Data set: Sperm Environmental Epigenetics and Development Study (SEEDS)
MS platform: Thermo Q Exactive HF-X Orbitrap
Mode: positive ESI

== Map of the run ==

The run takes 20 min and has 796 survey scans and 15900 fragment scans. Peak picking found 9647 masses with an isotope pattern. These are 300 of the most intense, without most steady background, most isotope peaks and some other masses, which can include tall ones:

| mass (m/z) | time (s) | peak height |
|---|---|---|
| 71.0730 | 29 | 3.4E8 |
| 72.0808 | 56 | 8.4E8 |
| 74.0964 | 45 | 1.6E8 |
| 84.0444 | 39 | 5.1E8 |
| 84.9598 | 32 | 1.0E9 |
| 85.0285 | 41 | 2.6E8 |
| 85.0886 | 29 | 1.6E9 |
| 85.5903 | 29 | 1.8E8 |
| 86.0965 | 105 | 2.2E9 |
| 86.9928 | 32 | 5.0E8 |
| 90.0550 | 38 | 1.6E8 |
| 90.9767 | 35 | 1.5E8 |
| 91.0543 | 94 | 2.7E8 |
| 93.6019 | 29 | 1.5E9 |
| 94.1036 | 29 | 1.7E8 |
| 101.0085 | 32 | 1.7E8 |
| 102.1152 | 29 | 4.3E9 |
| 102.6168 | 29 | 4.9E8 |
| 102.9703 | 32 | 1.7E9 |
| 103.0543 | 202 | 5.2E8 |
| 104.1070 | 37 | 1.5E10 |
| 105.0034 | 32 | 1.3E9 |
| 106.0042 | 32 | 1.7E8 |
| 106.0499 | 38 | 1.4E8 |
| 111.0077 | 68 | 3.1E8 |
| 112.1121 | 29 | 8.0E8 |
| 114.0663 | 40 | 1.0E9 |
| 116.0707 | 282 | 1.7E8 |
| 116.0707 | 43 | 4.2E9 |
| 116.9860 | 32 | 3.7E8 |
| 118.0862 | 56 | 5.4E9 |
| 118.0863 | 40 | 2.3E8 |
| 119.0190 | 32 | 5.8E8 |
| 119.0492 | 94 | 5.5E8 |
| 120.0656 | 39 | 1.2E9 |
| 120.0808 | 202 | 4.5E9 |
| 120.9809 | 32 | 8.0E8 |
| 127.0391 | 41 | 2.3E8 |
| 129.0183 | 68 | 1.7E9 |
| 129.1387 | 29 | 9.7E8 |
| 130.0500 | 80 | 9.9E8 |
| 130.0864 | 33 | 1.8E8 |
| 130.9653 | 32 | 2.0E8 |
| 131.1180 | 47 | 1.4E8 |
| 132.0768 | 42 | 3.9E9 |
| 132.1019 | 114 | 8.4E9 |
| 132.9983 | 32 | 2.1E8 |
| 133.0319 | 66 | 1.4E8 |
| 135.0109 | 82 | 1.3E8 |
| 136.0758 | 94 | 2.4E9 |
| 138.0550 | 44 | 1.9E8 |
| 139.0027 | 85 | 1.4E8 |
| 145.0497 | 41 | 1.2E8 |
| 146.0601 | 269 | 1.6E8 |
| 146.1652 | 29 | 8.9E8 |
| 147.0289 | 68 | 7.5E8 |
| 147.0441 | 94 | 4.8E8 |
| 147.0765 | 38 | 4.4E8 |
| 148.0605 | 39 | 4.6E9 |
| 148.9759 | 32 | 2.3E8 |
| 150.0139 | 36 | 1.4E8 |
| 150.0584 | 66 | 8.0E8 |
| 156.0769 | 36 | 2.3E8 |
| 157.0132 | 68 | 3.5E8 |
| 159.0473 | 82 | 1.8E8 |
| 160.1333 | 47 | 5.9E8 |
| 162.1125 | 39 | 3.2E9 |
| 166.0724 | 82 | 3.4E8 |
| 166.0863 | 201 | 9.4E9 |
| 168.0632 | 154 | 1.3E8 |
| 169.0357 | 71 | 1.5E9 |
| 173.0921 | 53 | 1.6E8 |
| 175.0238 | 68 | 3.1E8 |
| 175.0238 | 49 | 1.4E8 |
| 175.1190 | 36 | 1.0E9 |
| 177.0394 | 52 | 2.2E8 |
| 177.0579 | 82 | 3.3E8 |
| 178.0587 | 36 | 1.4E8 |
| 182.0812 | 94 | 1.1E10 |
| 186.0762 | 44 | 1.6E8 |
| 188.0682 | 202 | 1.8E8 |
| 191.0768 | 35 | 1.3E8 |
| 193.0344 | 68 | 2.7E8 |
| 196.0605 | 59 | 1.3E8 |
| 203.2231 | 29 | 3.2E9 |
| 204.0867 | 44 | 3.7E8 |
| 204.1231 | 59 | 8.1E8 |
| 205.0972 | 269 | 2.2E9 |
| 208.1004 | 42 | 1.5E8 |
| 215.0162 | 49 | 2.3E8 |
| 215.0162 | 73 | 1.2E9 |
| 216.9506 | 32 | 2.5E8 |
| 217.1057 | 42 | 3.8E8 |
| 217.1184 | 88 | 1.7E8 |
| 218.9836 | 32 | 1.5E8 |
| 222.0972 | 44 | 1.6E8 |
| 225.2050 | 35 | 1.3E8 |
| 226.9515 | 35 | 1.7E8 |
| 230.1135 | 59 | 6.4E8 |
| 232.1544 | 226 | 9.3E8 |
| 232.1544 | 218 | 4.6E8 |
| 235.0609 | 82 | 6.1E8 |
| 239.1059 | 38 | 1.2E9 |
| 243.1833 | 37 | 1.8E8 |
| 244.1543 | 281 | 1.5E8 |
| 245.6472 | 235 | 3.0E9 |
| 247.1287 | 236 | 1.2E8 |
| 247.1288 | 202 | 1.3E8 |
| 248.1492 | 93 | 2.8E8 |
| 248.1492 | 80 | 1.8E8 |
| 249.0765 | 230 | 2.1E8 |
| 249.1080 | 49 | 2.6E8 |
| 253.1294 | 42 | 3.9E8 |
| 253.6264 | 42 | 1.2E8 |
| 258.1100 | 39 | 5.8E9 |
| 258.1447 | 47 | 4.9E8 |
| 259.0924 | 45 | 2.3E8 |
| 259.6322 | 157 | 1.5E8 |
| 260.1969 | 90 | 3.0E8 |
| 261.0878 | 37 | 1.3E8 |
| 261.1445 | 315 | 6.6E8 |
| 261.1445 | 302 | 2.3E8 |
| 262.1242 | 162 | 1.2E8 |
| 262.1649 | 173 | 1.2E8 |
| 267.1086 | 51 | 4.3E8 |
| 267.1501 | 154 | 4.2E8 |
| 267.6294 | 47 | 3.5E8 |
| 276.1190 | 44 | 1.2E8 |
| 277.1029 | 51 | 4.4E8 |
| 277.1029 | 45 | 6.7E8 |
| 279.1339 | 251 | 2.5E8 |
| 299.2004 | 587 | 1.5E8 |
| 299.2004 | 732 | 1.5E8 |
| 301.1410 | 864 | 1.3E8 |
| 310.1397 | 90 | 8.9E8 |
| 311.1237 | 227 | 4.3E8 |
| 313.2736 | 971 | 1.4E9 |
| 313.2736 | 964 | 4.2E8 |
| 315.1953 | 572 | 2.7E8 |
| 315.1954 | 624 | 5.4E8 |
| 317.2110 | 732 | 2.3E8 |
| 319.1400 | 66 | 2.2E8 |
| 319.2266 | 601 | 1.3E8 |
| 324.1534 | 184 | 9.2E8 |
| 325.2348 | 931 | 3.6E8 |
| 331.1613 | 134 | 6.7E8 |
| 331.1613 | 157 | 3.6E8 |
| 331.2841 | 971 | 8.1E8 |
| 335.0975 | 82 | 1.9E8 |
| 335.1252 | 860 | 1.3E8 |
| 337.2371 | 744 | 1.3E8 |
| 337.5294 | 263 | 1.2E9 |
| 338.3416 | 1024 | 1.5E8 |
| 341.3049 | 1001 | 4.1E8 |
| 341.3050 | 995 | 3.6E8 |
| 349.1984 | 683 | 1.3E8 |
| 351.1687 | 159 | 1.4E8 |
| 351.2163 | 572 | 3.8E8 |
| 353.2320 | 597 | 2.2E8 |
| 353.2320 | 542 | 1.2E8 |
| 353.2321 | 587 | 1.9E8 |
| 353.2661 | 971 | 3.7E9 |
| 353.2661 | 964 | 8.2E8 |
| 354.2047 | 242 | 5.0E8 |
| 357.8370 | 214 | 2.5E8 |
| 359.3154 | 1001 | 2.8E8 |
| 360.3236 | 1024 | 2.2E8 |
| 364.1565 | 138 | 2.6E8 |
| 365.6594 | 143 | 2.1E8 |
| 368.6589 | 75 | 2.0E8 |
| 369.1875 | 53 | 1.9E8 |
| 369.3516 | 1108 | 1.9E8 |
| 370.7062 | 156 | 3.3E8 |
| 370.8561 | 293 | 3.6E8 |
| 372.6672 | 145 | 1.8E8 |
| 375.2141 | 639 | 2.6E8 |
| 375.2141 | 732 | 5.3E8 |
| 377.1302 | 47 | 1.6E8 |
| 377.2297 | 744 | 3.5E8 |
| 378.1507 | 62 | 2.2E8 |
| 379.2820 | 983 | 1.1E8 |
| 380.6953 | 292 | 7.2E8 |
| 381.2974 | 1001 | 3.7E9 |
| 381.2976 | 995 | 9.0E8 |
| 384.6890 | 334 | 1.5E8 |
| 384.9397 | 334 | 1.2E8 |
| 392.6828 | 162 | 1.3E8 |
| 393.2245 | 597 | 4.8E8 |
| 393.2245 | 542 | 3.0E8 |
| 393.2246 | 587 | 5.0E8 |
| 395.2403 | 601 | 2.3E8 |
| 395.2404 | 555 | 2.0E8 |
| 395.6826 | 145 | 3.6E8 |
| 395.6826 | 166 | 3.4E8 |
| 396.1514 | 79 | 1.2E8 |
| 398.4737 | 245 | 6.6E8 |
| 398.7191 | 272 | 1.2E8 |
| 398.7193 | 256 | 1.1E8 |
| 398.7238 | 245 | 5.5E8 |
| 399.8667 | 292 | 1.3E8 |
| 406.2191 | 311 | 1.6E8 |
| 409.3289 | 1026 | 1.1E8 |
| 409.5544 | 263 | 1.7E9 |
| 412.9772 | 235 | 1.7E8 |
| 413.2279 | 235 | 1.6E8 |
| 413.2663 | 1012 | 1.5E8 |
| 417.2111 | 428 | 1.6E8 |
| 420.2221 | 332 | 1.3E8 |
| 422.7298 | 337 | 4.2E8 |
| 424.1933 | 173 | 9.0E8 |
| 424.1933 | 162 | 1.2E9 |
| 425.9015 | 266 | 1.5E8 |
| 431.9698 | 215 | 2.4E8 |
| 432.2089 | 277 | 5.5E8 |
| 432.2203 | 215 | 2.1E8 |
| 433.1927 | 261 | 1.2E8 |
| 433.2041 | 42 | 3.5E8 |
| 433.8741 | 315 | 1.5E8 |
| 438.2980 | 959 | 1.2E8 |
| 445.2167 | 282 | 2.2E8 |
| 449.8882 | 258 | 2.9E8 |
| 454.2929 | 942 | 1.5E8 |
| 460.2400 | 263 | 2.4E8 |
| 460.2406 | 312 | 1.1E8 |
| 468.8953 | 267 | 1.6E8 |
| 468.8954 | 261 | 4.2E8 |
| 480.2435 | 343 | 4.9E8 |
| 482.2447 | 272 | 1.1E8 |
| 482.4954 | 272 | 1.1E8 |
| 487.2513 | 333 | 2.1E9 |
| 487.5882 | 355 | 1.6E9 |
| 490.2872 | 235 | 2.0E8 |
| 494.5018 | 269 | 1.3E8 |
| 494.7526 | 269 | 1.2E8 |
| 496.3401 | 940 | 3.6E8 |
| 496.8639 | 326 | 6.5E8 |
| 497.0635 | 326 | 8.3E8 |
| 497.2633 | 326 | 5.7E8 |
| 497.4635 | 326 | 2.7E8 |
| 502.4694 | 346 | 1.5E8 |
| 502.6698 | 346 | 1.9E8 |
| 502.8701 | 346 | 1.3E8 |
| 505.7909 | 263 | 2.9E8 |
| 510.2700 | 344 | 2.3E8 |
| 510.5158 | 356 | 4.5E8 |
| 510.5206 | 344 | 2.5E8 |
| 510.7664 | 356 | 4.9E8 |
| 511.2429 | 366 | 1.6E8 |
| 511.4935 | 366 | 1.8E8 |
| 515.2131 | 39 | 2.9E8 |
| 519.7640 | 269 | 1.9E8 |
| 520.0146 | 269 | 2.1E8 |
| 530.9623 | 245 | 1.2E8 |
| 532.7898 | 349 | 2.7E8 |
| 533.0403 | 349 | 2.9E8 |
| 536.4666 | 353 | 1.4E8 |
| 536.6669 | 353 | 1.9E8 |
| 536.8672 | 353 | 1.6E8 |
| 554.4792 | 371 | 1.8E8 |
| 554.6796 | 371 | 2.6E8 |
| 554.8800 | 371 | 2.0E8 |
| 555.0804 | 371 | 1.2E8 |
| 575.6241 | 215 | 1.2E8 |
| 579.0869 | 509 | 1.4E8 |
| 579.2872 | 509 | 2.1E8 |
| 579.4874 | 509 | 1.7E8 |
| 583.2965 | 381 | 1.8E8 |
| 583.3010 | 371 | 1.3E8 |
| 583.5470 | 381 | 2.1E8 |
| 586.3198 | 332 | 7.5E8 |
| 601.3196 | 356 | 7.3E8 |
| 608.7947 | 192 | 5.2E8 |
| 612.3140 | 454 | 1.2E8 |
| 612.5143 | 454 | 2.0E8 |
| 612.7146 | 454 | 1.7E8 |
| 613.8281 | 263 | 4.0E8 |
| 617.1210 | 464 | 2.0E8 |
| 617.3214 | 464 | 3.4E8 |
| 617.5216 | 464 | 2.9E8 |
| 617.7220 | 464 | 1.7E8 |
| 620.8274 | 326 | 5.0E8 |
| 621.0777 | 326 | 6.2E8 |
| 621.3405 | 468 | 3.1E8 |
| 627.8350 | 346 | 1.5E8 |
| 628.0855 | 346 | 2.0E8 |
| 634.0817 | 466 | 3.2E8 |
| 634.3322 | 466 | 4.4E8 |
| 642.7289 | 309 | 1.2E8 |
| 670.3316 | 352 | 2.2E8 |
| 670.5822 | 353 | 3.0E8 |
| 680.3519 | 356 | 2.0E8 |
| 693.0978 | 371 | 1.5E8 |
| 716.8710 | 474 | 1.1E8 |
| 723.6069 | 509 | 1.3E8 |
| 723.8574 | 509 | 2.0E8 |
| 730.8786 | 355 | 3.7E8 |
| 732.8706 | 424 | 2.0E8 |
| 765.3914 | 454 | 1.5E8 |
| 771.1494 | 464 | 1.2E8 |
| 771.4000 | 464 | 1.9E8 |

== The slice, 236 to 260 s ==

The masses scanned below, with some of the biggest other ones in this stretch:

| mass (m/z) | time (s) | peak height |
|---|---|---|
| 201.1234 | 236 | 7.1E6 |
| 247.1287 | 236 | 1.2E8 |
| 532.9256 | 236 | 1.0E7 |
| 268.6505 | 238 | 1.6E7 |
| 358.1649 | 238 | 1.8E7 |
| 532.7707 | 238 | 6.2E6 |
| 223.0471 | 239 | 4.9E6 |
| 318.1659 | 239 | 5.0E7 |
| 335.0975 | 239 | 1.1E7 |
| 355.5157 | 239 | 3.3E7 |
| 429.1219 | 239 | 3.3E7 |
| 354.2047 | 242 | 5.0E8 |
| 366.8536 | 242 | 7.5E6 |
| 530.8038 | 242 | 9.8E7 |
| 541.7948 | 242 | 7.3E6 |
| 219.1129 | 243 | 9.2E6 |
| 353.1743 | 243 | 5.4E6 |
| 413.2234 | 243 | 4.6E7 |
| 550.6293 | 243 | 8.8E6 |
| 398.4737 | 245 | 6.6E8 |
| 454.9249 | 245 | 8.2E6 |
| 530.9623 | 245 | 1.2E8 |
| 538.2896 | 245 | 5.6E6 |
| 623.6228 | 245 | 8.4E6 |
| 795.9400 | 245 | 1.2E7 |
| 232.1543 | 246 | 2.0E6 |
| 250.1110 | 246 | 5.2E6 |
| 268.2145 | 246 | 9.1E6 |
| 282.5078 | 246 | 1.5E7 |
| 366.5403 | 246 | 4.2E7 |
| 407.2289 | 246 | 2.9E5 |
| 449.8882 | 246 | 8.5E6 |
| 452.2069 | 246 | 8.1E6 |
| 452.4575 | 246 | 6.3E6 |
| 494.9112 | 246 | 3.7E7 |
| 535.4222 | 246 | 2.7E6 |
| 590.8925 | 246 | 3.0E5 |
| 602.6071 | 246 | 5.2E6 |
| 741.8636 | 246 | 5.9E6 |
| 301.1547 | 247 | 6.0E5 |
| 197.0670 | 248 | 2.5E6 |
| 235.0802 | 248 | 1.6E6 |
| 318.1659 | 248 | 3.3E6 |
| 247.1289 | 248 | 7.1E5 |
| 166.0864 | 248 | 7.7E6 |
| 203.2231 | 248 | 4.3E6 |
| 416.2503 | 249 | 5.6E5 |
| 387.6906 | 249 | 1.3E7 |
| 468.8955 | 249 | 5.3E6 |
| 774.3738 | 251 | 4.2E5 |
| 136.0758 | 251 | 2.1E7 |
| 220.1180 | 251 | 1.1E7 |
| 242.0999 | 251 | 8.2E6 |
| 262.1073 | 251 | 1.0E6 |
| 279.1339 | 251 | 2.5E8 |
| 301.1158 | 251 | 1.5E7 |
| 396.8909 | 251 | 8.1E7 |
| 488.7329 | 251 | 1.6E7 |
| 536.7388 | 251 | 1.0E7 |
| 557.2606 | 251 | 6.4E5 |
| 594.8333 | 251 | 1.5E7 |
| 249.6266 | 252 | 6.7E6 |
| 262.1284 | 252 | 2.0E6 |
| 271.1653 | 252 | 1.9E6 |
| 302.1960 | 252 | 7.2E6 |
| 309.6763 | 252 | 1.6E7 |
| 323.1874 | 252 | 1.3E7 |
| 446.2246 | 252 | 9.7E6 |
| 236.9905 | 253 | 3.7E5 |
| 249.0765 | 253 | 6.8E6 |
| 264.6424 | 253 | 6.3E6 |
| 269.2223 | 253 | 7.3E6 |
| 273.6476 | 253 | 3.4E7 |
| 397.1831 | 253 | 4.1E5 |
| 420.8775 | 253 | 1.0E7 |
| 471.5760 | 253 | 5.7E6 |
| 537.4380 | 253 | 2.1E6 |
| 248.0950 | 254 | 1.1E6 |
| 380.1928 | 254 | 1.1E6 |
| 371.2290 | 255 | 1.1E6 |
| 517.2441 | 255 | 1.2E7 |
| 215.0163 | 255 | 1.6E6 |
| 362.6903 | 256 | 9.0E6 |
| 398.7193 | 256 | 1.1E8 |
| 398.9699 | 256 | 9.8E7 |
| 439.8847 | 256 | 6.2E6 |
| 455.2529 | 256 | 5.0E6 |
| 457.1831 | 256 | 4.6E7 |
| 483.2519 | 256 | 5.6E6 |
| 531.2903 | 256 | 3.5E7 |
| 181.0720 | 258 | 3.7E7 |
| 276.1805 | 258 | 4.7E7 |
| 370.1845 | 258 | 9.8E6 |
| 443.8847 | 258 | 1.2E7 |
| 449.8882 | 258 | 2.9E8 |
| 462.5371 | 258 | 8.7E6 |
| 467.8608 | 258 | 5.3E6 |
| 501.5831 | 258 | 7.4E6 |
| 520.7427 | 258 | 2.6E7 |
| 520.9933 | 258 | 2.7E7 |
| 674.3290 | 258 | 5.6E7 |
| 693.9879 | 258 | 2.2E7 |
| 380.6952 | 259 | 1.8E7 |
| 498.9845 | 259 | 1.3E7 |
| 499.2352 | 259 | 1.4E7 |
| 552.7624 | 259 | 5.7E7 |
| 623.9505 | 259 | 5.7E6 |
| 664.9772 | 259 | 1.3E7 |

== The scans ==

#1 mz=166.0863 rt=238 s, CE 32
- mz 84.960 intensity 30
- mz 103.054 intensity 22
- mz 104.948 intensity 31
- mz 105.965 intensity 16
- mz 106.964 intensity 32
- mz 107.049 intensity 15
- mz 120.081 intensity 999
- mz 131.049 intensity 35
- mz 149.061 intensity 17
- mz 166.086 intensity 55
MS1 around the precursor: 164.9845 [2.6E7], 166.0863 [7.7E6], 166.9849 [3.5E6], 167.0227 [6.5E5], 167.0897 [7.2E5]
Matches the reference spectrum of Phenylalanine. Formula C9H11NO2, ion [M+H]+, structure NC(Cc1ccccc1)C(=O)O. Compound class: Carboxylic acids and derivatives.
Fragment ions:
166.086 precursor
149.061 C9H9O2+ (loss of NH3)
131.049 C9H7O+ (loss of H2O + NH3)
120.081 C8H10N+ (loss of CH2O2)
107.049 C7H7O+ (loss of C2H5NO)
103.054 C8H7+ (loss of CH5NO2)

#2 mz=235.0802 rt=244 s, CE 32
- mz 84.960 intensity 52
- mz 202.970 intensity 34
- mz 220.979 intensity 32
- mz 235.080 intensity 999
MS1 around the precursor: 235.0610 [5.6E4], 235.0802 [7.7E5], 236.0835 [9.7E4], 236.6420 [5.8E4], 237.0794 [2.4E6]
Ion formula C8H12N4NaO3+; adduct and structure open. This ion alone may not settle the call.

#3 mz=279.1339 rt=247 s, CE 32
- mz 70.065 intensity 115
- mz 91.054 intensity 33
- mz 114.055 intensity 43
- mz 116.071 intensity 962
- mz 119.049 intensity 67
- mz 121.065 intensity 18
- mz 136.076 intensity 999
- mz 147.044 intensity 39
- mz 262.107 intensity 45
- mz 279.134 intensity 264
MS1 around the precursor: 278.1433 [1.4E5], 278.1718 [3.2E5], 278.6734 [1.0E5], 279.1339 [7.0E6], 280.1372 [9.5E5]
[M+H]+ of tyrosyl-proline (C14H18N2O4); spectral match. c1cc(O)ccc1CC(N)C(=O)N1CCCC1C(=O)O. Compound class: Carboxylic acids and derivatives.
Fragment ions:
279.134 precursor
262.107 C14H16NO4+ (loss of NH3)
147.044 C9H7O2+ (loss of C5H12N2O2)
136.076 C8H10NO+ tyrosine immonium
121.065 C8H9O+ (loss of C6H10N2O3)
119.049 C8H7O+ (loss of C6H12N2O3)
116.071 C5H10NO2+ from *N1CCCC1C(=O)O
114.055 C5H8NO2+ from *N1CCCC1C(=O)O
91.054 C7H7+ benzyl/tropylium
70.065 C4H8N+ pyrrolinium (proline/pyrrolidine immonium)

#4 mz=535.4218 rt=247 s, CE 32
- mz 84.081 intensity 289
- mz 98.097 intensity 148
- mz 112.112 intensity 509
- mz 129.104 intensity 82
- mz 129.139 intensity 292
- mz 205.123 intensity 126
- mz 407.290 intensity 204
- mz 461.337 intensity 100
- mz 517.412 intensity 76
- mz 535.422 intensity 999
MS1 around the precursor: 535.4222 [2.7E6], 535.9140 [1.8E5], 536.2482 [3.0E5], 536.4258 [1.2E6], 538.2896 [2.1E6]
Best ion formula, uncertain: C30H55N4O4+. Estimated probability 0.81.
Fragment ions:
535.422 precursor
517.412 C30H53N4O3+ (loss of H2O)
461.337 C27H45N2O4+ (loss of C3H10N2)
407.290 C23H39N2O4+ (loss of C7H16N2)
205.123 C13H17O2+
129.139 C7H17N2+
112.112 C7H14N+
98.097 C6H12N+
84.081 C5H10N+

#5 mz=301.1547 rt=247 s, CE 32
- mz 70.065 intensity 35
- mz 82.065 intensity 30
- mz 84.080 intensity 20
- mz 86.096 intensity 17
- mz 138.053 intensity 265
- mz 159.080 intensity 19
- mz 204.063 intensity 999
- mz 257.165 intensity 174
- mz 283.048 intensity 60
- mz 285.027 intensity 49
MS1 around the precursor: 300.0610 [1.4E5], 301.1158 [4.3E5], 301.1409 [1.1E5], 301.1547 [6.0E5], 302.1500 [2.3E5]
Best ion formula, uncertain: C17H21N2O3+. The call may need more than this one scan.

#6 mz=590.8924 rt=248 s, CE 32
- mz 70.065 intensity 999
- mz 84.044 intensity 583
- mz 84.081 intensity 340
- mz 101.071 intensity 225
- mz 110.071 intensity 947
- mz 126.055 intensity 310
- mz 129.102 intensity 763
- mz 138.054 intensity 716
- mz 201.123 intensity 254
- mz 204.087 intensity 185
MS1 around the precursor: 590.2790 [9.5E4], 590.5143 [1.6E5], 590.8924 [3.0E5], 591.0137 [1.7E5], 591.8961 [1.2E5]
Low-mass fragments fit 129.102 C6H13N2O+, 126.055 C6H8NO2+, 110.071 C5H8N3+, 101.071 C4H9N2O+, 84.081 C5H10N+, 84.044 C4H6NO+, 70.065 C4H8N+. Commonly read as 110.071 (histidine immonium), 84.081 (lysine or pipecolate immonium), 84.044 (glutamate or glutamine fragment), though other structures fit. No formula scored well. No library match. The spectrum may be mixed.

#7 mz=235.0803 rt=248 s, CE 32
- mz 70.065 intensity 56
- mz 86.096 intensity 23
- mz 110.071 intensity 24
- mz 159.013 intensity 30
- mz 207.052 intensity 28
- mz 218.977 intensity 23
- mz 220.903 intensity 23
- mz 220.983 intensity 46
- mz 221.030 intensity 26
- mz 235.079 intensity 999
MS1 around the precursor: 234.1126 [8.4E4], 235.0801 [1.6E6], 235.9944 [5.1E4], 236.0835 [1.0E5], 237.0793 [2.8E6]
Ion formula C8H12N4NaO3+; adduct and structure open. This ion alone may not settle the call.

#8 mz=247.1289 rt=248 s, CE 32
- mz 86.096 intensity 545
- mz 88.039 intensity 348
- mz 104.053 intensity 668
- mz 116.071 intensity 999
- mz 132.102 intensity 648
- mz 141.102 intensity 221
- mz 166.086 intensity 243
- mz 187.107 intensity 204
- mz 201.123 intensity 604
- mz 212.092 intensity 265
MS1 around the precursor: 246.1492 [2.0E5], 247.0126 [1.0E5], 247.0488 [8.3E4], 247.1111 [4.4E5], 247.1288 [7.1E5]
Tentatively Asp-Ile, CCC(C)C(NC(=O)C(N)CC(=O)O)C(=O)O or a related isomer (C10H18N2O5, [M+H]+). Estimated probability 0.62. Class: Carboxylic acids and derivatives.
Fragment ions:
212.092 C10H14NO4+ (loss of H2O + NH3)
201.123 C9H17N2O3+ (loss of CH2O2)
187.107 C8H15N2O3+ (loss of C2H4O2)
166.086 C9H12NO2+
141.102 C7H13N2O+ (loss of C3H6O4)
132.102 C6H14NO2+ (loss of C4H5NO3)
116.071 C5H10NO2+ (loss of C5H9NO3)
88.039 C3H6NO2+ (loss of C7H13NO3)
86.096 C5H12N+ (loss of C5H7NO5)

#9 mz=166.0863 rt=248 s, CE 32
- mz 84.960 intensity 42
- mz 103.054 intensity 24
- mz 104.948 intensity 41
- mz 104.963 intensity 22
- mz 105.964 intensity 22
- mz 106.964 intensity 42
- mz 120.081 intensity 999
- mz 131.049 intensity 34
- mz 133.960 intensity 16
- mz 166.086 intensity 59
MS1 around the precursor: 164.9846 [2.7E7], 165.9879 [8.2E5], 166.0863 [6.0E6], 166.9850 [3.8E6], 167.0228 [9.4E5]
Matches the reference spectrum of Phenylalanine. Formula C9H11NO2, ion [M+H]+, structure NC(Cc1ccccc1)C(=O)O. (Organic acids and derivatives > Carboxylic acids and derivatives).
Fragment ions:
166.086 precursor
131.049 C9H7O+ (loss of H2O + NH3)
120.081 C8H10N+ (loss of CH2O2)
103.054 C8H7+ (loss of CH5NO2)

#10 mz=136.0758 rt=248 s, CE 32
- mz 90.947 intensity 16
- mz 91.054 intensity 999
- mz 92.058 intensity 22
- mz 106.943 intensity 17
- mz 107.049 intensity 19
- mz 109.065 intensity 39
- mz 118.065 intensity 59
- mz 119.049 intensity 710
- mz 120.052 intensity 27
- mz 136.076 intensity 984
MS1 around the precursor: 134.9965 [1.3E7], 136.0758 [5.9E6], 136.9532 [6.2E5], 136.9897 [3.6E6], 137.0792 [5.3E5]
Appears at about the same time as scan 3, whose fragments include this mass, so it may be a piece formed before the scan. Without that clue: Ion formula C8H10NO+; adduct and structure open. Estimated probability 1.00.
Fragment ions:
136.076 precursor
119.049 C8H7O+ (loss of NH3)
118.065 C8H8N+ (loss of H2O)
91.054 C7H7+ (loss of CH3NO)

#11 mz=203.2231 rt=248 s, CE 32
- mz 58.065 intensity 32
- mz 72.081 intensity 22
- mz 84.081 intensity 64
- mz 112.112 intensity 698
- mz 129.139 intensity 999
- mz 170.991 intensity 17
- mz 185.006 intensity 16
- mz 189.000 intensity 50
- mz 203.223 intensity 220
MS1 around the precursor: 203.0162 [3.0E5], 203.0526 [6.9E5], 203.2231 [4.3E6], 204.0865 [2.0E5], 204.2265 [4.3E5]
[M+H]+, C10H26N4, NCCCNCCCCNCCCN, Spermine [level 2] Stereochemistry is not determined. Belongs to Organonitrogen compounds.
Fragment ions:
203.223 precursor
129.139 C7H17N2+ from *CCCCNCCCN
84.081 C5H10N+
72.081 C4H10N+ (loss of C6H17N3)
58.065 C3H8N+ (loss of C7H19N3)

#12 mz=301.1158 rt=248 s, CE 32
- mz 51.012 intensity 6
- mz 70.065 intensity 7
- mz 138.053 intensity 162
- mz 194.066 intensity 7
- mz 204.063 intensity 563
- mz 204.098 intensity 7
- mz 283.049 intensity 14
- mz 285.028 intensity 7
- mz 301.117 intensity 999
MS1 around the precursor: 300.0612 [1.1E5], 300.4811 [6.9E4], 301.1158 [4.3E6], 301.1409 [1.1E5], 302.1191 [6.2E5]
Appears at about the same time as scan 3, and together they fit one molecule, C14H18N2O4, as [M+H]+ there and [M+Na]+ here. That would make the ion C14H18N2NaO4+.
Fragment ions:
301.117 precursor
204.063 C9H11NNaO3+ (loss of C5H7NO)
138.053 C5H9NNaO2+ (loss of C9H9NO2)
Structure candidates for C14H18N2O4 [M+Na]+, most likely first:
0.11 tyrosyl-proline, NC(Cc1ccc(O)cc1)C(=O)N1CCCC1C(=O)O
0.08 prolyltyrosine, O=C(O)C(Cc1ccc(O)cc1)NC(=O)C1CCCN1
0.81 something else

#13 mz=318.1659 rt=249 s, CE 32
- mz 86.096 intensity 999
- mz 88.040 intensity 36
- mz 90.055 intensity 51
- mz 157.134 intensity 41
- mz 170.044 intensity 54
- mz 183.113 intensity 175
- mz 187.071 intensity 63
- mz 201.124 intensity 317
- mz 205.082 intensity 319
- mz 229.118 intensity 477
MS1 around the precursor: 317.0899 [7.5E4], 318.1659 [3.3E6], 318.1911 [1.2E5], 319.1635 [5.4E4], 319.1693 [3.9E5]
Tentatively Ile-Asp-Ala, CCC(C)C(N)C(=O)NC(CC(=O)O)C(=O)NC(C)C(=O)O or a related isomer (C13H23N3O6, [M+H]+). Estimated probability 0.52. Class: Polypeptides.
Fragment ions:
229.118 C10H17N2O4+ (loss of C3H7NO2)
205.082 C7H13N2O5+ (loss of C6H11NO)
201.124 C9H17N2O3+ (loss of C4H7NO3)
187.071 C7H11N2O4+ (loss of C6H13NO2)
183.113 C9H15N2O2+ (loss of C4H9NO4)
170.044 C7H8NO4+ (loss of C6H16N2O2)
157.134 C8H17N2O+ (loss of C5H7NO5)
90.055 C3H8NO2+
86.096 C5H12N+
Structure candidates for C13H23N3O6 [M+H]+, most likely first:
0.26 Ile-Asp-Ala, CCC(C)C(N)C(=O)NC(CC(=O)O)C(=O)NC(C)C(=O)O
0.09 Leu-Asp-Ala, CC(C)CC(N)C(=O)NC(CC(=O)O)C(=O)NC(C)C(=O)O
0.65 something else

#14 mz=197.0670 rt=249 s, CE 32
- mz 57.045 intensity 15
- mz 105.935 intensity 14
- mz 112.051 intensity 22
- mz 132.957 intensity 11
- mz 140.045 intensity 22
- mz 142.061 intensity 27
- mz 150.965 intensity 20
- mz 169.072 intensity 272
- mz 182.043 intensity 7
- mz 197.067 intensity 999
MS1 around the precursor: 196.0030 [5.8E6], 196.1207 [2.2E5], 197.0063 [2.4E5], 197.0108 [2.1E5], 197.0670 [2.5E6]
Neutral formula C7H8N4O3 ([M+H]+); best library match 1,3-dimethyluric acid, SMILES c1(O)nc2c(=O)n(C)c(=O)n(C)c2[nH]1. Compound class: Imidazopyrimidines.
Fragment ions:
197.067 precursor
169.072 C6H9N4O2+ (loss of CO)
142.061 C5H8N3O2+ (loss of C2HNO)
140.045 C5H6N3O2+ (loss of C2H3NO)
112.051 C4H6N3O+ (loss of C3H3NO2)
57.045 C2H5N2+ (loss of C5H4N2O3)

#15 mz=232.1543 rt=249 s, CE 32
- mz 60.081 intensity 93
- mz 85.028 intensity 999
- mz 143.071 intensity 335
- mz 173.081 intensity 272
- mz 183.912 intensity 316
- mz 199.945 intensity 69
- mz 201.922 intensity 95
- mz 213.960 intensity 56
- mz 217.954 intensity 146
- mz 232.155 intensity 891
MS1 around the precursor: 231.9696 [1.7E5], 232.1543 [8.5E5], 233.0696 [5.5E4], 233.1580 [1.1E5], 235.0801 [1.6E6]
Lipid: CAR 4:0 (C11H21NO4, [M+H]+).
Fragment ions:
232.155 precursor
173.081 C8H13O4+ (loss of C3H9N)
143.071 C7H11O3+ (loss of C4H11NO)
85.028 C4H5O2+ (loss of C7H17NO2)
60.081 C3H10N+ (loss of C8H12O4)

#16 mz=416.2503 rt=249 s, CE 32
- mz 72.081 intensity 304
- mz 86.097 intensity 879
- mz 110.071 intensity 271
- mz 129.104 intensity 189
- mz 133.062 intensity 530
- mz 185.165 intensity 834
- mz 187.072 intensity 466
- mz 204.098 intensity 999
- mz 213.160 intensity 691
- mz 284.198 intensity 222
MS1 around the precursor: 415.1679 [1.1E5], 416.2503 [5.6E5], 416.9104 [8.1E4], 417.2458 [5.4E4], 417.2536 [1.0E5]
C18H34N5O6+; most likely C18H33N5O6 as [M+H]+. No structure assigned. Estimated probability 0.97. Class: Polypeptides.
Fragment ions:
284.198 C14H26N3O3+ (loss of C4H8N2O3)
213.160 C11H21N2O2+
204.098 C7H14N3O4+
187.072 C7H11N2O4+
185.165 C10H21N2O+
133.062 C4H9N2O3+
110.071 C5H8N3+
86.097 C5H12N+
72.081 C4H10N+

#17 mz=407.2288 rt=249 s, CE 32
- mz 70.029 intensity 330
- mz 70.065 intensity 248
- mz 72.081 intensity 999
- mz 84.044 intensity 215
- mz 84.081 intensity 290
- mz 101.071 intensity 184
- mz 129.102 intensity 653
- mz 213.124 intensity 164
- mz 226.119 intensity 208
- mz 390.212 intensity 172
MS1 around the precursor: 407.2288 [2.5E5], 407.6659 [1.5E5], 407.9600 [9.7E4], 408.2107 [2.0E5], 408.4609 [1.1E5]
C20H31N4O5+; most likely C20H30N4O5 as [M+H]+. No structure assigned. This scan alone may not settle the call. Estimated probability 0.92. The spectrum may be mixed.
Fragment ions:
226.119 C10H16N3O3+ (loss of C10H15NO2)
213.124 C10H17N2O3+ (loss of C10H14N2O2)
129.102 C6H13N2O+
101.071 C4H9N2O+
84.081 C5H10N+
84.044 C4H6NO+
72.081 C4H10N+
70.065 C4H8N+
70.029 C3H4NO+
Structure candidates for C20H30N4O5 [M+H]+, most likely first:
0.19 O=C(O)C1CCCN1C(=O)C1CCCN1C(=O)C1CCCN1C(=O)C1CCCN1 (in silico)
0.81 something else

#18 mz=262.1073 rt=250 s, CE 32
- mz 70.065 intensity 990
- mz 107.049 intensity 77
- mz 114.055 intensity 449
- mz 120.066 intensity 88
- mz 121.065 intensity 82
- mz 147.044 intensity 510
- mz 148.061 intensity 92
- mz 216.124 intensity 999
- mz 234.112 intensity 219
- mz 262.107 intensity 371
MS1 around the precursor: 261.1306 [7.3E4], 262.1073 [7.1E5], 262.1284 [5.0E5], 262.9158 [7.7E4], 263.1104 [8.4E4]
Comes out with scan 3, and together they fit one molecule, C14H18N2O4, as [M+H]+ there and [M+H-NH3]+ here. The ion is then C14H16NO4+.
Fragment ions:
262.107 precursor
234.112 C13H16NO3+ (loss of CO)
148.061 C5H10NO4+ (loss of C9H6)
147.044 C9H7O2+ (loss of C5H9NO2)
121.065 C8H9O+ (loss of C6H7NO3)
120.066 C4H10NO3+ (loss of C10H6O)
114.055 C5H8NO2+ (loss of C9H8O2)
107.049 C7H7O+ (loss of C7H9NO3)
70.065 C4H8N+ (loss of C10H8O4)

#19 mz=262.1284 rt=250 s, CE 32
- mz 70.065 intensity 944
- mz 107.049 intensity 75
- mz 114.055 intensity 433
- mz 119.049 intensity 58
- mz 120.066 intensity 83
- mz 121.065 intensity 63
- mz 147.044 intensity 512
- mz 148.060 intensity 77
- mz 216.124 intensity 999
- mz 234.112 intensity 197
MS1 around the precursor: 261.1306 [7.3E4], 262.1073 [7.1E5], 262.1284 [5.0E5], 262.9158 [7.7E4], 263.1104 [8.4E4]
C11H20NO6+; most likely C11H19NO6 as [M+H]+. No structure assigned. Estimated probability 0.96. Class: Carboxylic acids and derivatives.
Fragment ions:
216.124 C10H18NO4+ (loss of CH2O2)
148.060 C5H10NO4+ (loss of C6H10O2)
147.044 C9H7O2+
121.065 C8H9O+
120.066 C4H10NO3+ (loss of C7H10O3)
119.049 C8H7O+
114.055 C5H8NO2+ (loss of C6H12O4)
107.049 C7H7O+
70.065 C4H8N+ (loss of C7H12O6)

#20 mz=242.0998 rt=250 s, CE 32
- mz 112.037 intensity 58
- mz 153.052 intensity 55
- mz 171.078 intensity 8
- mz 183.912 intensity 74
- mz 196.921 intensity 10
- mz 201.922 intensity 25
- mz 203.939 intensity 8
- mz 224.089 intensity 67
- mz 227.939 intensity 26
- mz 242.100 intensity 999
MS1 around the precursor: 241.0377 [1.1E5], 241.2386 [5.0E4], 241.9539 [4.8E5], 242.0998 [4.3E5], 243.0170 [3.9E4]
Ion formula C9H17NNaO5+; adduct and structure open. This ion alone may not settle the call. Estimated probability 0.98. The spectrum may be mixed.
Fragment ions:
242.100 precursor
224.089 C9H15NNaO4+ (loss of H2O)
153.052 C6H10NaO3+ (loss of C3H7NO2)
112.037 C3H7NNaO2+ (loss of C6H10O3)

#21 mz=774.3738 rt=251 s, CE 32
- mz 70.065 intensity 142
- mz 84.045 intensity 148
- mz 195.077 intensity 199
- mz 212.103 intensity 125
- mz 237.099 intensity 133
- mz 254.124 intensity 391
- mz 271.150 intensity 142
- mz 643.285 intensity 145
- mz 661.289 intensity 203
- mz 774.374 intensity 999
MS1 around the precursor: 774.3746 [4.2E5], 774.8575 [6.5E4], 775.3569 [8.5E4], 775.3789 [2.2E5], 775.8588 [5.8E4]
Low-mass fragments fit 84.045 C4H6NO+, 70.065 C4H8N+. Commonly read as 84.045 (glutamate or glutamine fragment), 70.065 (proline immonium), though other structures fit. No formula scored well. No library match.

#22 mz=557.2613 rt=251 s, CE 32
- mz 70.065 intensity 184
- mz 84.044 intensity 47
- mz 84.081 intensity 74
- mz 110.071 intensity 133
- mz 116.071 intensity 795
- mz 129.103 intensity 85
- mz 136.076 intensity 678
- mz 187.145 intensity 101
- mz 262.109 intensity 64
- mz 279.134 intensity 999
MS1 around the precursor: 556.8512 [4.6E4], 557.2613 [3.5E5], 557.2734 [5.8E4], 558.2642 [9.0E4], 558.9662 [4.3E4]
Comes out with scan 3, and together they fit one molecule, C14H18N2O4, as [M+H]+ there and [2M+H]+ here. That would make the ion C28H37N4O8+.
Fragment ions:
279.134 C14H19N2O4+
187.145 C9H19N2O2+
136.076 C8H10NO+
129.103 C6H13N2O+
116.071 C5H10NO2+
110.071 C5H8N3+
84.081 C5H10N+
84.044 C4H6NO+
70.065 C4H8N+

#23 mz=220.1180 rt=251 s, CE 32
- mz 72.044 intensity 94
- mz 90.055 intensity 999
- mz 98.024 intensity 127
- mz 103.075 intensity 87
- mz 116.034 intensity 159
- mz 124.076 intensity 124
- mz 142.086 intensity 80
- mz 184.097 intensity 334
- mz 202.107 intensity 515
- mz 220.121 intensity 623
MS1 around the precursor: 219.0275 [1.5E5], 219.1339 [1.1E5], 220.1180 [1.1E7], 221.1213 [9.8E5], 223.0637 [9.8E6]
Putatively pantothenic acid (C9H17NO5, [M+H]+): CC(C)(CO)C(O)C(=O)NCCC(=O)O Isomers are not excluded. (Organic oxygen compounds / Organooxygen compounds).
Fragment ions:
202.107 C9H16NO4+ (loss of H2O)
184.097 C9H14NO3+ (loss of 2 H2O)
142.086 C7H12NO2+ (loss of C2H6O3)
124.076 C7H10NO+
116.034 C4H6NO3+ from *C(=O)NCCC(=O)O
103.075 C5H11O2+ from *C(O)C(C)(C)CO
98.024 C4H4NO2+
90.055 C3H8NO2+ (loss of C6H10O3)
72.044 C3H6NO+ (loss of C6H12O4)

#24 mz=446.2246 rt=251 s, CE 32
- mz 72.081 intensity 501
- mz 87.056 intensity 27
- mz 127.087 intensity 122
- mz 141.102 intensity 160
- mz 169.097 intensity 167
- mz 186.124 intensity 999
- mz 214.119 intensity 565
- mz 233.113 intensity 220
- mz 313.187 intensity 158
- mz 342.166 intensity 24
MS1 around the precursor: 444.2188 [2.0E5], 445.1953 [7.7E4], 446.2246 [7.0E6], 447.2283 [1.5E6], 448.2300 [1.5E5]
C18H32N5O8+; most likely C18H31N5O8 as [M+H]+. No structure assigned. Estimated probability 1.00. Class: Polypeptides.
Fragment ions:
233.113 C9H17N2O5+
214.119 C9H16N3O3+
186.124 C8H16N3O2+
169.097 C8H13N2O2+
141.102 C7H13N2O+
127.087 C6H11N2O+
72.081 C4H10N+
Structure candidates for C18H31N5O8 [M+H]+, most likely first:
0.16 CC(C)C(NC(=O)C(N)CC(N)=O)C(=O)NC(C(=O)NC(CC(=O)O)C(=O)O)C(C)C (in silico)
0.84 something else

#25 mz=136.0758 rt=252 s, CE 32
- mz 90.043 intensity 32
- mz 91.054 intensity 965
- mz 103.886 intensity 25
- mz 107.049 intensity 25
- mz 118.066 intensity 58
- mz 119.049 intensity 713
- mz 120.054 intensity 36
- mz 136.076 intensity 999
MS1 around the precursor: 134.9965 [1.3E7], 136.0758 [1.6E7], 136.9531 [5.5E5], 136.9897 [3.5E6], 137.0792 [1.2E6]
Appears at about the same time as scan 3, whose fragments include this mass, so it may be a piece formed before the scan. From this scan alone: Ion formula C8H10NO+; adduct and structure open. Estimated probability 1.00.
Fragment ions:
136.076 precursor
119.049 C8H7O+ (loss of NH3)
118.066 C8H8N+ (loss of H2O)
91.054 C7H7+ (loss of CH3NO)

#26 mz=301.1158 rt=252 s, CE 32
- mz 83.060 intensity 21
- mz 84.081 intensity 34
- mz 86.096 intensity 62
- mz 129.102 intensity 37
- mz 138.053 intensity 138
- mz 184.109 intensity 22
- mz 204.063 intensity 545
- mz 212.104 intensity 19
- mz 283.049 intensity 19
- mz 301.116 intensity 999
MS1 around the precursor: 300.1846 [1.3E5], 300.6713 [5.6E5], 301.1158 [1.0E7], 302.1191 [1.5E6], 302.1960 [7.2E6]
Comes out with scan 3, and together they fit one molecule, C14H18N2O4, as [M+H]+ there and [M+Na]+ here. The ion is then C14H18N2NaO4+.
Fragment ions:
301.116 precursor
204.063 C9H11NNaO3+ (loss of C5H7NO)
138.053 C5H9NNaO2+ (loss of C9H9NO2)
129.102 C6H13N2O+ (loss of C8H5NaO3)
86.096 C5H12N+
84.081 C5H10N+
Structure candidates for C14H18N2O4 [M+Na]+, most likely first:
0.18 prolyltyrosine, O=C(O)C(Cc1ccc(O)cc1)NC(=O)C1CCCN1
0.04 tyrosyl-proline, NC(Cc1ccc(O)cc1)C(=O)N1CCCC1C(=O)O
0.78 something else

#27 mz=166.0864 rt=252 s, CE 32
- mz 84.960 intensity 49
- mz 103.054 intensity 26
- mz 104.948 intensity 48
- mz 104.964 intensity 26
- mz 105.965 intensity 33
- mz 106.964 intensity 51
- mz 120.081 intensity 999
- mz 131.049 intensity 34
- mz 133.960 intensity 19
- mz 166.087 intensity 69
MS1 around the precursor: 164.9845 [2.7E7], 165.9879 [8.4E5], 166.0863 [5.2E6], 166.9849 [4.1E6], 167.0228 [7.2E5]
Ion formula C9H12NO2+; adduct and structure open. This scan alone may not settle the call. Estimated probability 0.98.
Fragment ions:
166.087 precursor
120.081 C8H10N+ (loss of CH2O2)

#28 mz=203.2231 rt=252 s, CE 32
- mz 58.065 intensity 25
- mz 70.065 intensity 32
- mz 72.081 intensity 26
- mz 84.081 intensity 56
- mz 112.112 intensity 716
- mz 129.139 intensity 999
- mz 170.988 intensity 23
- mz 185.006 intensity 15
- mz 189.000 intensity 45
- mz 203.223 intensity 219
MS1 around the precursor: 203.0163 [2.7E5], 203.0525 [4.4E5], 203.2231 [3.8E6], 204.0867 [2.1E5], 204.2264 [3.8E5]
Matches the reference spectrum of Spermine. Formula C10H26N4, ion [M+H]+, structure NCCCNCCCCNCCCN. (Organic nitrogen compounds / Organonitrogen compounds).
Fragment ions:
203.223 precursor
129.139 C7H17N2+ from *CCCCNCCCN
84.081 C5H10N+
72.081 C4H10N+ (loss of C6H17N3)
58.065 C3H8N+ (loss of C7H19N3)

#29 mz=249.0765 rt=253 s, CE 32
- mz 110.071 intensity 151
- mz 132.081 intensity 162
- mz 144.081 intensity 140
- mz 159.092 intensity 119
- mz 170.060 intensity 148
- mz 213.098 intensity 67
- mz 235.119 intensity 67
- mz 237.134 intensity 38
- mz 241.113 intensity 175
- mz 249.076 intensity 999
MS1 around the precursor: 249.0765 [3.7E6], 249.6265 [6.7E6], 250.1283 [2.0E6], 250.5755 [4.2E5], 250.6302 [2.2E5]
Low-mass fragments fit 144.081 C10H10N+, 110.071 C5H8N3+. Commonly read as 110.071 (histidine immonium), though other structures fit. No formula scored well. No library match. The spectrum may be mixed.

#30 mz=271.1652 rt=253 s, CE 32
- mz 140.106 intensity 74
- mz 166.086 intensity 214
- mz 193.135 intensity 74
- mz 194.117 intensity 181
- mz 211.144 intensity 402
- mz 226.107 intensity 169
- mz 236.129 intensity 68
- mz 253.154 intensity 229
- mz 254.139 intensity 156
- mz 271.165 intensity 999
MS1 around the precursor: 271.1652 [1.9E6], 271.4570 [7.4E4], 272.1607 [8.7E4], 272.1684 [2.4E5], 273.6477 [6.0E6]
Ion formula C13H23N2O4+; adduct and structure open. Estimated probability 0.96.
Fragment ions:
271.165 precursor
254.139 C13H20NO4+ (loss of NH3)
253.154 C13H21N2O3+ (loss of H2O)
236.129 C13H18NO3+ (loss of H2O + NH3)
226.107 C11H16NO4+ (loss of C2H7N)
211.144 C11H19N2O2+ (loss of C2H4O2)
194.117 C11H16NO2+ (loss of C2H7NO2)
193.135 C11H17N2O+ (loss of C2H6O3)
166.086 C9H12NO2+ (loss of C4H11NO2)
140.106 C8H14NO+ (loss of C5H9NO3)

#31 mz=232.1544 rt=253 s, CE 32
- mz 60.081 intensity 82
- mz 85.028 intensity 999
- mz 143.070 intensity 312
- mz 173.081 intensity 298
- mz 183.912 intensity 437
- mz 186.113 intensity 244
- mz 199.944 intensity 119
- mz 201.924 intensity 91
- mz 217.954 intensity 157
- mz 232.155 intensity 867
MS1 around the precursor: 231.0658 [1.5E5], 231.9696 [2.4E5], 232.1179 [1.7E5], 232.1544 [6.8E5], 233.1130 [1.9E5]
Lipid: CAR 4:0 (C11H21NO4, [M+H]+).
Fragment ions:
232.155 precursor
186.113 C9H16NO3+ (loss of C2H6O)
173.081 C8H13O4+ (loss of C3H9N)
143.070 C7H11O3+ (loss of C4H11NO)
85.028 C4H5O2+ (loss of C7H17NO2)
60.081 C3H10N+ (loss of C8H12O4)

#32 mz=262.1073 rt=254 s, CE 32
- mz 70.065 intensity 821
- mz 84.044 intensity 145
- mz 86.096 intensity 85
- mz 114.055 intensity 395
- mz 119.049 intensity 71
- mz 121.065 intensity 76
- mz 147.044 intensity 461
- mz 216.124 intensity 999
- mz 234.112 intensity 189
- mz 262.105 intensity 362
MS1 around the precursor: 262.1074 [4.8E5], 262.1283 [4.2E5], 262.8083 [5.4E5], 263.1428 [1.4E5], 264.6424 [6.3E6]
Comes out with scan 3, and together they fit one molecule, C14H18N2O4, as [M+H]+ there and [M+H-NH3]+ here. That would make the ion C14H16NO4+.
Fragment ions:
262.105 precursor
234.112 C13H16NO3+ (loss of CO)
147.044 C9H7O2+ (loss of C5H9NO2)
121.065 C8H9O+ (loss of C6H7NO3)
119.049 C8H7O+ (loss of C6H9NO3)
114.055 C5H8NO2+ (loss of C9H8O2)
84.044 C4H6NO+ (loss of C10H10O3)
70.065 C4H8N+ (loss of C10H8O4)

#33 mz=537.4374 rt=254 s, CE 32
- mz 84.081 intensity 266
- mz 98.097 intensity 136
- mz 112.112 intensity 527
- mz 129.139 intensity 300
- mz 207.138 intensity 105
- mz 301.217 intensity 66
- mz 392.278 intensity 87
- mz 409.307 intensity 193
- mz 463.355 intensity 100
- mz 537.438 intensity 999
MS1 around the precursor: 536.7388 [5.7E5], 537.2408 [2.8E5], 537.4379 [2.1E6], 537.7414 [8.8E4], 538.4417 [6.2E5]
Low-mass fragments fit 129.139 C7H17N2+, 112.112 C7H14N+, 98.097 C6H12N+, 84.081 C5H10N+. Commonly read as 84.081 (lysine or pipecolate immonium), though other structures fit. Formula candidates: C30H57N4O4+, score 0.20. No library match.

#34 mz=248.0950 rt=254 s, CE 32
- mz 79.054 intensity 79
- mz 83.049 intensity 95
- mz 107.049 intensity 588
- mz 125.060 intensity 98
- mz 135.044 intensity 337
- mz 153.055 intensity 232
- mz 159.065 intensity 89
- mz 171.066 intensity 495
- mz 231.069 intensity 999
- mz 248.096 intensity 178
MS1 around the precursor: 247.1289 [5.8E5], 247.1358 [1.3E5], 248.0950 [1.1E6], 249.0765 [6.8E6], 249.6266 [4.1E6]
Ion formula C10H18NO4S+; adduct and structure open. Estimated probability 0.99.
Fragment ions:
248.096 precursor
231.069 C10H15O4S+ (loss of NH3)
171.066 C8H11O4+ (loss of C2H7NS)
159.065 C7H11O4+ (loss of C3H7NS)
153.055 C8H9O3+
135.044 C8H7O2+
125.060 C7H9O2+ (loss of C3H9NO2S)
107.049 C7H7O+
83.049 C5H7O+ (loss of C5H11NO3S)
79.054 C6H7+ (loss of C4H11NO4S)

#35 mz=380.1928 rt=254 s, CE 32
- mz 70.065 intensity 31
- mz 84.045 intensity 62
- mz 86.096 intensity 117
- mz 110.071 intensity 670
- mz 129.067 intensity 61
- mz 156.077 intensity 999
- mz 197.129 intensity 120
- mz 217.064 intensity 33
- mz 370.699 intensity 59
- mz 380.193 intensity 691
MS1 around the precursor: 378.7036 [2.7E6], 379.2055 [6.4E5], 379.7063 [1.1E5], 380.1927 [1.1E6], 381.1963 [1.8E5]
Best ion formula, uncertain: C17H26N5O5+. Estimated probability 0.84.
Fragment ions:
380.193 precursor
197.129 C10H17N2O2+ (loss of C7H9N3O3)
156.077 C6H10N3O2+
110.071 C5H8N3+
86.096 C5H12N+
84.045 C4H6NO+

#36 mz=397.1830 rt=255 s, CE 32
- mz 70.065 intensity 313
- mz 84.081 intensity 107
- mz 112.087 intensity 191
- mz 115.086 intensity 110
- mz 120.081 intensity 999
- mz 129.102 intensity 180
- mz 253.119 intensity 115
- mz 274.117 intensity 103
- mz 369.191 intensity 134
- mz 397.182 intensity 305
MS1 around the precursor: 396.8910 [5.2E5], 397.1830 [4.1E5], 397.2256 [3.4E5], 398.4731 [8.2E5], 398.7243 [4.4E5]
Low-mass fragments fit 120.081 C8H10N+, 115.086 C5H11N2O+, 112.087 C5H10N3+, 84.081 C5H10N+, 70.065 C4H8N+. Commonly read as 120.081 (phenylalanine immonium), 70.065 (proline immonium), though other structures fit. Formula candidates: C16H25N6O6+, score 0.35. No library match. The spectrum may be mixed.

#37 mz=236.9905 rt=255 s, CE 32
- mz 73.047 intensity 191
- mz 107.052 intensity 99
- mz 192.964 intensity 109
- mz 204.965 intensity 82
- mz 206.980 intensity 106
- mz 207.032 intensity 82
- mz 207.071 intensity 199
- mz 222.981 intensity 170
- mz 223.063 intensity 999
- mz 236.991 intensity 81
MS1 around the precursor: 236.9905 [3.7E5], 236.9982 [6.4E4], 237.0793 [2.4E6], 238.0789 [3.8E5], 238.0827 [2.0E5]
Reads as siloxane background ion. Estimated probability 0.95. The spectrum may be mixed.

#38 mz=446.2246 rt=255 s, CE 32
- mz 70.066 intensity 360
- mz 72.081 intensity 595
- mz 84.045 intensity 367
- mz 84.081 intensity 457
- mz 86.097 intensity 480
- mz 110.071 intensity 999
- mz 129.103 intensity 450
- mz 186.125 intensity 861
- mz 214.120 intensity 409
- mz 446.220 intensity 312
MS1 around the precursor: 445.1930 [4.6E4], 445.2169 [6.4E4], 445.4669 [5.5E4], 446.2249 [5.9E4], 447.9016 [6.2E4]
C18H32N5O8+; most likely C18H31N5O8 as [M+H]+. No structure assigned. Estimated probability 0.93. Class: Polypeptides. This scan alone may not settle the call. The spectrum may be mixed.
Fragment ions:
446.220 precursor
129.103 C6H13N2O+
110.071 C5H8N3+
86.097 C5H12N+
84.081 C5H10N+
84.045 C4H6NO+
72.081 C4H10N+
70.066 C4H8N+
Structure candidates for C18H31N5O8 [M+H]+, most likely first:
0.14 CC(C)C(NC(=O)C(N)CC(N)=O)C(=O)NC(C(=O)NC(CC(=O)O)C(=O)O)C(C)C (in silico)
0.86 something else

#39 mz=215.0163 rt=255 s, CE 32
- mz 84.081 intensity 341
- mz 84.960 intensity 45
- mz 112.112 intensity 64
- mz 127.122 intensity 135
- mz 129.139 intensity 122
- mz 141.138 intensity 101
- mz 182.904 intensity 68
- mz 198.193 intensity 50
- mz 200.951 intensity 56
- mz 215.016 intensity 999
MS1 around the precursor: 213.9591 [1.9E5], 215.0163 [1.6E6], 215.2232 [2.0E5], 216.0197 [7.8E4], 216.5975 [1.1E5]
No formula scored well. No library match.

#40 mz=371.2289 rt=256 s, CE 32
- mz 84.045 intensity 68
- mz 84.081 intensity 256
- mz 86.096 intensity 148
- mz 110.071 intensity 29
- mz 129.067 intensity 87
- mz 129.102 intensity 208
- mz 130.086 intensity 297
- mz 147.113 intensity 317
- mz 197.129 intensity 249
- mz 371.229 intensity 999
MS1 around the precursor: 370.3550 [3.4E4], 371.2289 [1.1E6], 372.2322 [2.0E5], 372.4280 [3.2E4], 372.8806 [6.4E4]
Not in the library, but it fragments like PyroGlu-Pro-Lys (NCCCCC(NC(=O)C1CCCN1C(=O)C1CCC(=O)N1)C(=O)O) offset by +16.0313 = +CH4. Likely C17H30N4O5, observed as [M+H]+. Treat the relationship as a lead only.
Fragment ions:
371.229 precursor
197.129 C10H17N2O2+ (loss of C7H14N2O3)
147.113 C6H15N2O2+
130.086 C6H12NO2+
129.102 C6H13N2O+
86.096 C5H12N+
84.081 C5H10N+
84.045 C4H6NO+

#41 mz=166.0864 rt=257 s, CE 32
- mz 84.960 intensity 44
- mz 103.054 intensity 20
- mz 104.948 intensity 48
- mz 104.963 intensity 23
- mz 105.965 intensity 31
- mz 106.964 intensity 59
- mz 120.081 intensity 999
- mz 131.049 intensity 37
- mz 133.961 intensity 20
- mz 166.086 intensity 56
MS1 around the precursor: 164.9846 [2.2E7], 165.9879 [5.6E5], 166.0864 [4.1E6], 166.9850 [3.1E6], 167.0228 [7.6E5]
Ion formula C9H12NO2+; adduct and structure open. This scan alone may not settle the call. Estimated probability 0.98.
Fragment ions:
166.086 precursor
120.081 C8H10N+ (loss of CH2O2)

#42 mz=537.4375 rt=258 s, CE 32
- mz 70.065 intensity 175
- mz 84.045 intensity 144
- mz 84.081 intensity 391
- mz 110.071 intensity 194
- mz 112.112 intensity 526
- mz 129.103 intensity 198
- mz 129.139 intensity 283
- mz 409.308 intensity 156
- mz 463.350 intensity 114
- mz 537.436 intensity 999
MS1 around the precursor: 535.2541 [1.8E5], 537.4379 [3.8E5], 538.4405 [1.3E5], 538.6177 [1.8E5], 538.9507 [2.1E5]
Low-mass fragments fit 129.139 C7H17N2+, 112.112 C7H14N+, 110.071 C5H8N3+, 84.081 C5H10N+, 84.045 C4H6NO+, 70.065 C4H8N+. Commonly read as 110.071 (histidine immonium), 84.081 (lysine or pipecolate immonium), 84.045 (glutamate or glutamine fragment), though other structures fit. No formula scored well. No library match.

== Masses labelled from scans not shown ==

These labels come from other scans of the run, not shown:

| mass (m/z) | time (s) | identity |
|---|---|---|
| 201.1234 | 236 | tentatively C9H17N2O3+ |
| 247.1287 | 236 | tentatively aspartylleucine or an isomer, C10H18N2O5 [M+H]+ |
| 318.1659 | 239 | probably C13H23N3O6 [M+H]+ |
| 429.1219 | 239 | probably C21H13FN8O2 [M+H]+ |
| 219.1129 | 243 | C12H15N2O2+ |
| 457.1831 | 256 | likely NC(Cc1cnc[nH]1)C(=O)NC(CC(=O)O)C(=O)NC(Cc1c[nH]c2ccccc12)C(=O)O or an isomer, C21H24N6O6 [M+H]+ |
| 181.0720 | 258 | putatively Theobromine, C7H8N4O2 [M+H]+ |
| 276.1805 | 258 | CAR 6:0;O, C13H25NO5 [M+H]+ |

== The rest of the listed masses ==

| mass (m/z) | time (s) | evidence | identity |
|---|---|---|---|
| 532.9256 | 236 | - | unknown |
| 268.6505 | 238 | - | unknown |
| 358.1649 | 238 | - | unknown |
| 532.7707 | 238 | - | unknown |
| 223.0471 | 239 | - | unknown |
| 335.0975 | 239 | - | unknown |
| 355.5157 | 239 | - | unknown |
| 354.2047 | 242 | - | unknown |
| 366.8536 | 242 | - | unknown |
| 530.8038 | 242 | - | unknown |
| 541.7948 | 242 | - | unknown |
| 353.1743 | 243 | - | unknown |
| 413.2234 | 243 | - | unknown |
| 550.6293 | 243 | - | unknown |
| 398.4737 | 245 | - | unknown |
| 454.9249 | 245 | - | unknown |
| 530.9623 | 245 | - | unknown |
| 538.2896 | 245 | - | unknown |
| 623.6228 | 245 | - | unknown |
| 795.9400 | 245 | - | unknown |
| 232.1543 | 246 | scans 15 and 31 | CAR 4:0, C11H21NO4 [M+H]+ |
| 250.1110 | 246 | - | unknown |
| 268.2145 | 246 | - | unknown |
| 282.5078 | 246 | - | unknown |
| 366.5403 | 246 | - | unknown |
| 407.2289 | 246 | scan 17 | probably C20H30N4O5 [M+H]+ (the spectrum may be mixed) |
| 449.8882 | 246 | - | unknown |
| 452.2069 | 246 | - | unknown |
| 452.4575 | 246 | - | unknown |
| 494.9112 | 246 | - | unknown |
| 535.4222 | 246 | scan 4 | tentatively C30H55N4O4+ |
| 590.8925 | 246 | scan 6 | unknown |
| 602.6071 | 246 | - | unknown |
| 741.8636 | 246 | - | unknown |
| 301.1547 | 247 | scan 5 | tentatively C17H21N2O3+ |
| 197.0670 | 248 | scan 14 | putatively 1,3-dimethyluric acid, C7H8N4O3 [M+H]+ |
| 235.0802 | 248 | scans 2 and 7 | probably C8H12N4NaO3+ |
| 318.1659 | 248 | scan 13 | tentatively Ile-Asp-Ala or an isomer, C13H23N3O6 [M+H]+ |
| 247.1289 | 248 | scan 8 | tentatively Asp-Ile or an isomer, C10H18N2O5 [M+H]+ |
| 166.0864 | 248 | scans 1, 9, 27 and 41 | putatively Phenylalanine, C9H11NO2 [M+H]+ |
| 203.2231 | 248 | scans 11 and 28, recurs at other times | putatively Spermine, C10H26N4 [M+H]+ (perhaps background, or a peak's tail) |
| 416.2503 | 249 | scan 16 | probably C18H33N5O6 [M+H]+ |
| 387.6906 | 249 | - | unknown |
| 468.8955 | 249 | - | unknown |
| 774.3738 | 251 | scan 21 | unknown |
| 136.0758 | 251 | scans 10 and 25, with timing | C8H10NO+, probably an in-source fragment of the molecule that gives 279.1339 (putatively tyrosyl-proline) |
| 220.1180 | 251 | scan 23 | putatively pantothenic acid, C9H17NO5 [M+H]+ |
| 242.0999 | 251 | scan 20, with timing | probably [M+Na]+ of the molecule that gives 220.1180 (putatively pantothenic acid) |
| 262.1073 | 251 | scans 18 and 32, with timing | probably [M+H-NH3]+ of the molecule that gives 279.1339 (putatively tyrosyl-proline) |
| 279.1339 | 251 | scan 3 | putatively tyrosyl-proline, C14H18N2O4 [M+H]+ |
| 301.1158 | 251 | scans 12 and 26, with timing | probably [M+Na]+ of the molecule that gives 279.1339 (putatively tyrosyl-proline) |
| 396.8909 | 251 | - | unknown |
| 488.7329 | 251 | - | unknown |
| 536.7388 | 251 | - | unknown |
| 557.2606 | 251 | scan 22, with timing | probably [2M+H]+ of the molecule that gives 279.1339 (putatively tyrosyl-proline) |
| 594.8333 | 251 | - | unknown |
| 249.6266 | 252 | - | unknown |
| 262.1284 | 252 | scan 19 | probably C11H19NO6 [M+H]+ |
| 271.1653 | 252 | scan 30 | C13H23N2O4+ |
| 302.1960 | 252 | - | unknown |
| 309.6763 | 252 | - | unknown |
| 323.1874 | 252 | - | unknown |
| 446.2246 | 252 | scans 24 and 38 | probably C18H31N5O8 [M+H]+ |
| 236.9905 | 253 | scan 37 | probably a siloxane background ion |
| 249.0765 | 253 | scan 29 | unknown |
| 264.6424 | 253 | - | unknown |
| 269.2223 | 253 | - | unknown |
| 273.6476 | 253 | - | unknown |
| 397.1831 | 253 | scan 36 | unknown |
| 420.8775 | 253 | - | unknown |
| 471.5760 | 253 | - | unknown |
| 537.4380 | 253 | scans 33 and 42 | unknown |
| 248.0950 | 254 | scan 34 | C10H18NO4S+ |
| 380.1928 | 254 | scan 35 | tentatively C17H26N5O5+ |
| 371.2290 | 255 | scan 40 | probably C17H30N4O5 [M+H]+ |
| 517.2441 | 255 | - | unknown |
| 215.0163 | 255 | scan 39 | unknown |
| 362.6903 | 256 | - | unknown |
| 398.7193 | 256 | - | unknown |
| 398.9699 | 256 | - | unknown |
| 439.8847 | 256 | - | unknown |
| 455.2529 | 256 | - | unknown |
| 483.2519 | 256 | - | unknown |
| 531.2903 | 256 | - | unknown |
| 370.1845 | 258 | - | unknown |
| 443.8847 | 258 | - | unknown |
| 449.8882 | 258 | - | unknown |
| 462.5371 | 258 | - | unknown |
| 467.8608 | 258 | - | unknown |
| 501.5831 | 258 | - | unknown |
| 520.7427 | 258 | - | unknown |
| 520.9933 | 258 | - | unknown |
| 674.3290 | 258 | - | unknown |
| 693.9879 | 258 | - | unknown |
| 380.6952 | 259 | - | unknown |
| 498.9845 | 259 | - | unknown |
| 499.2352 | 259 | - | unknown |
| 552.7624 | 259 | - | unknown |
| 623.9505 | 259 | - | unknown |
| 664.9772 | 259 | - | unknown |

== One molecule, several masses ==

- At 251 s, 5 masses probably come from one molecule, putatively tyrosyl-proline (C14H18N2O4): 279.1339 [M+H]+, 301.1158 [M+Na]+, 557.2606 [2M+H]+, 262.1073 [M+H-NH3]+ and 136.0758 fragment.
- At 251 s, 2 masses probably come from one molecule, putatively pantothenic acid (C9H17NO5): 220.1180 [M+H]+ and 242.0999 [M+Na]+.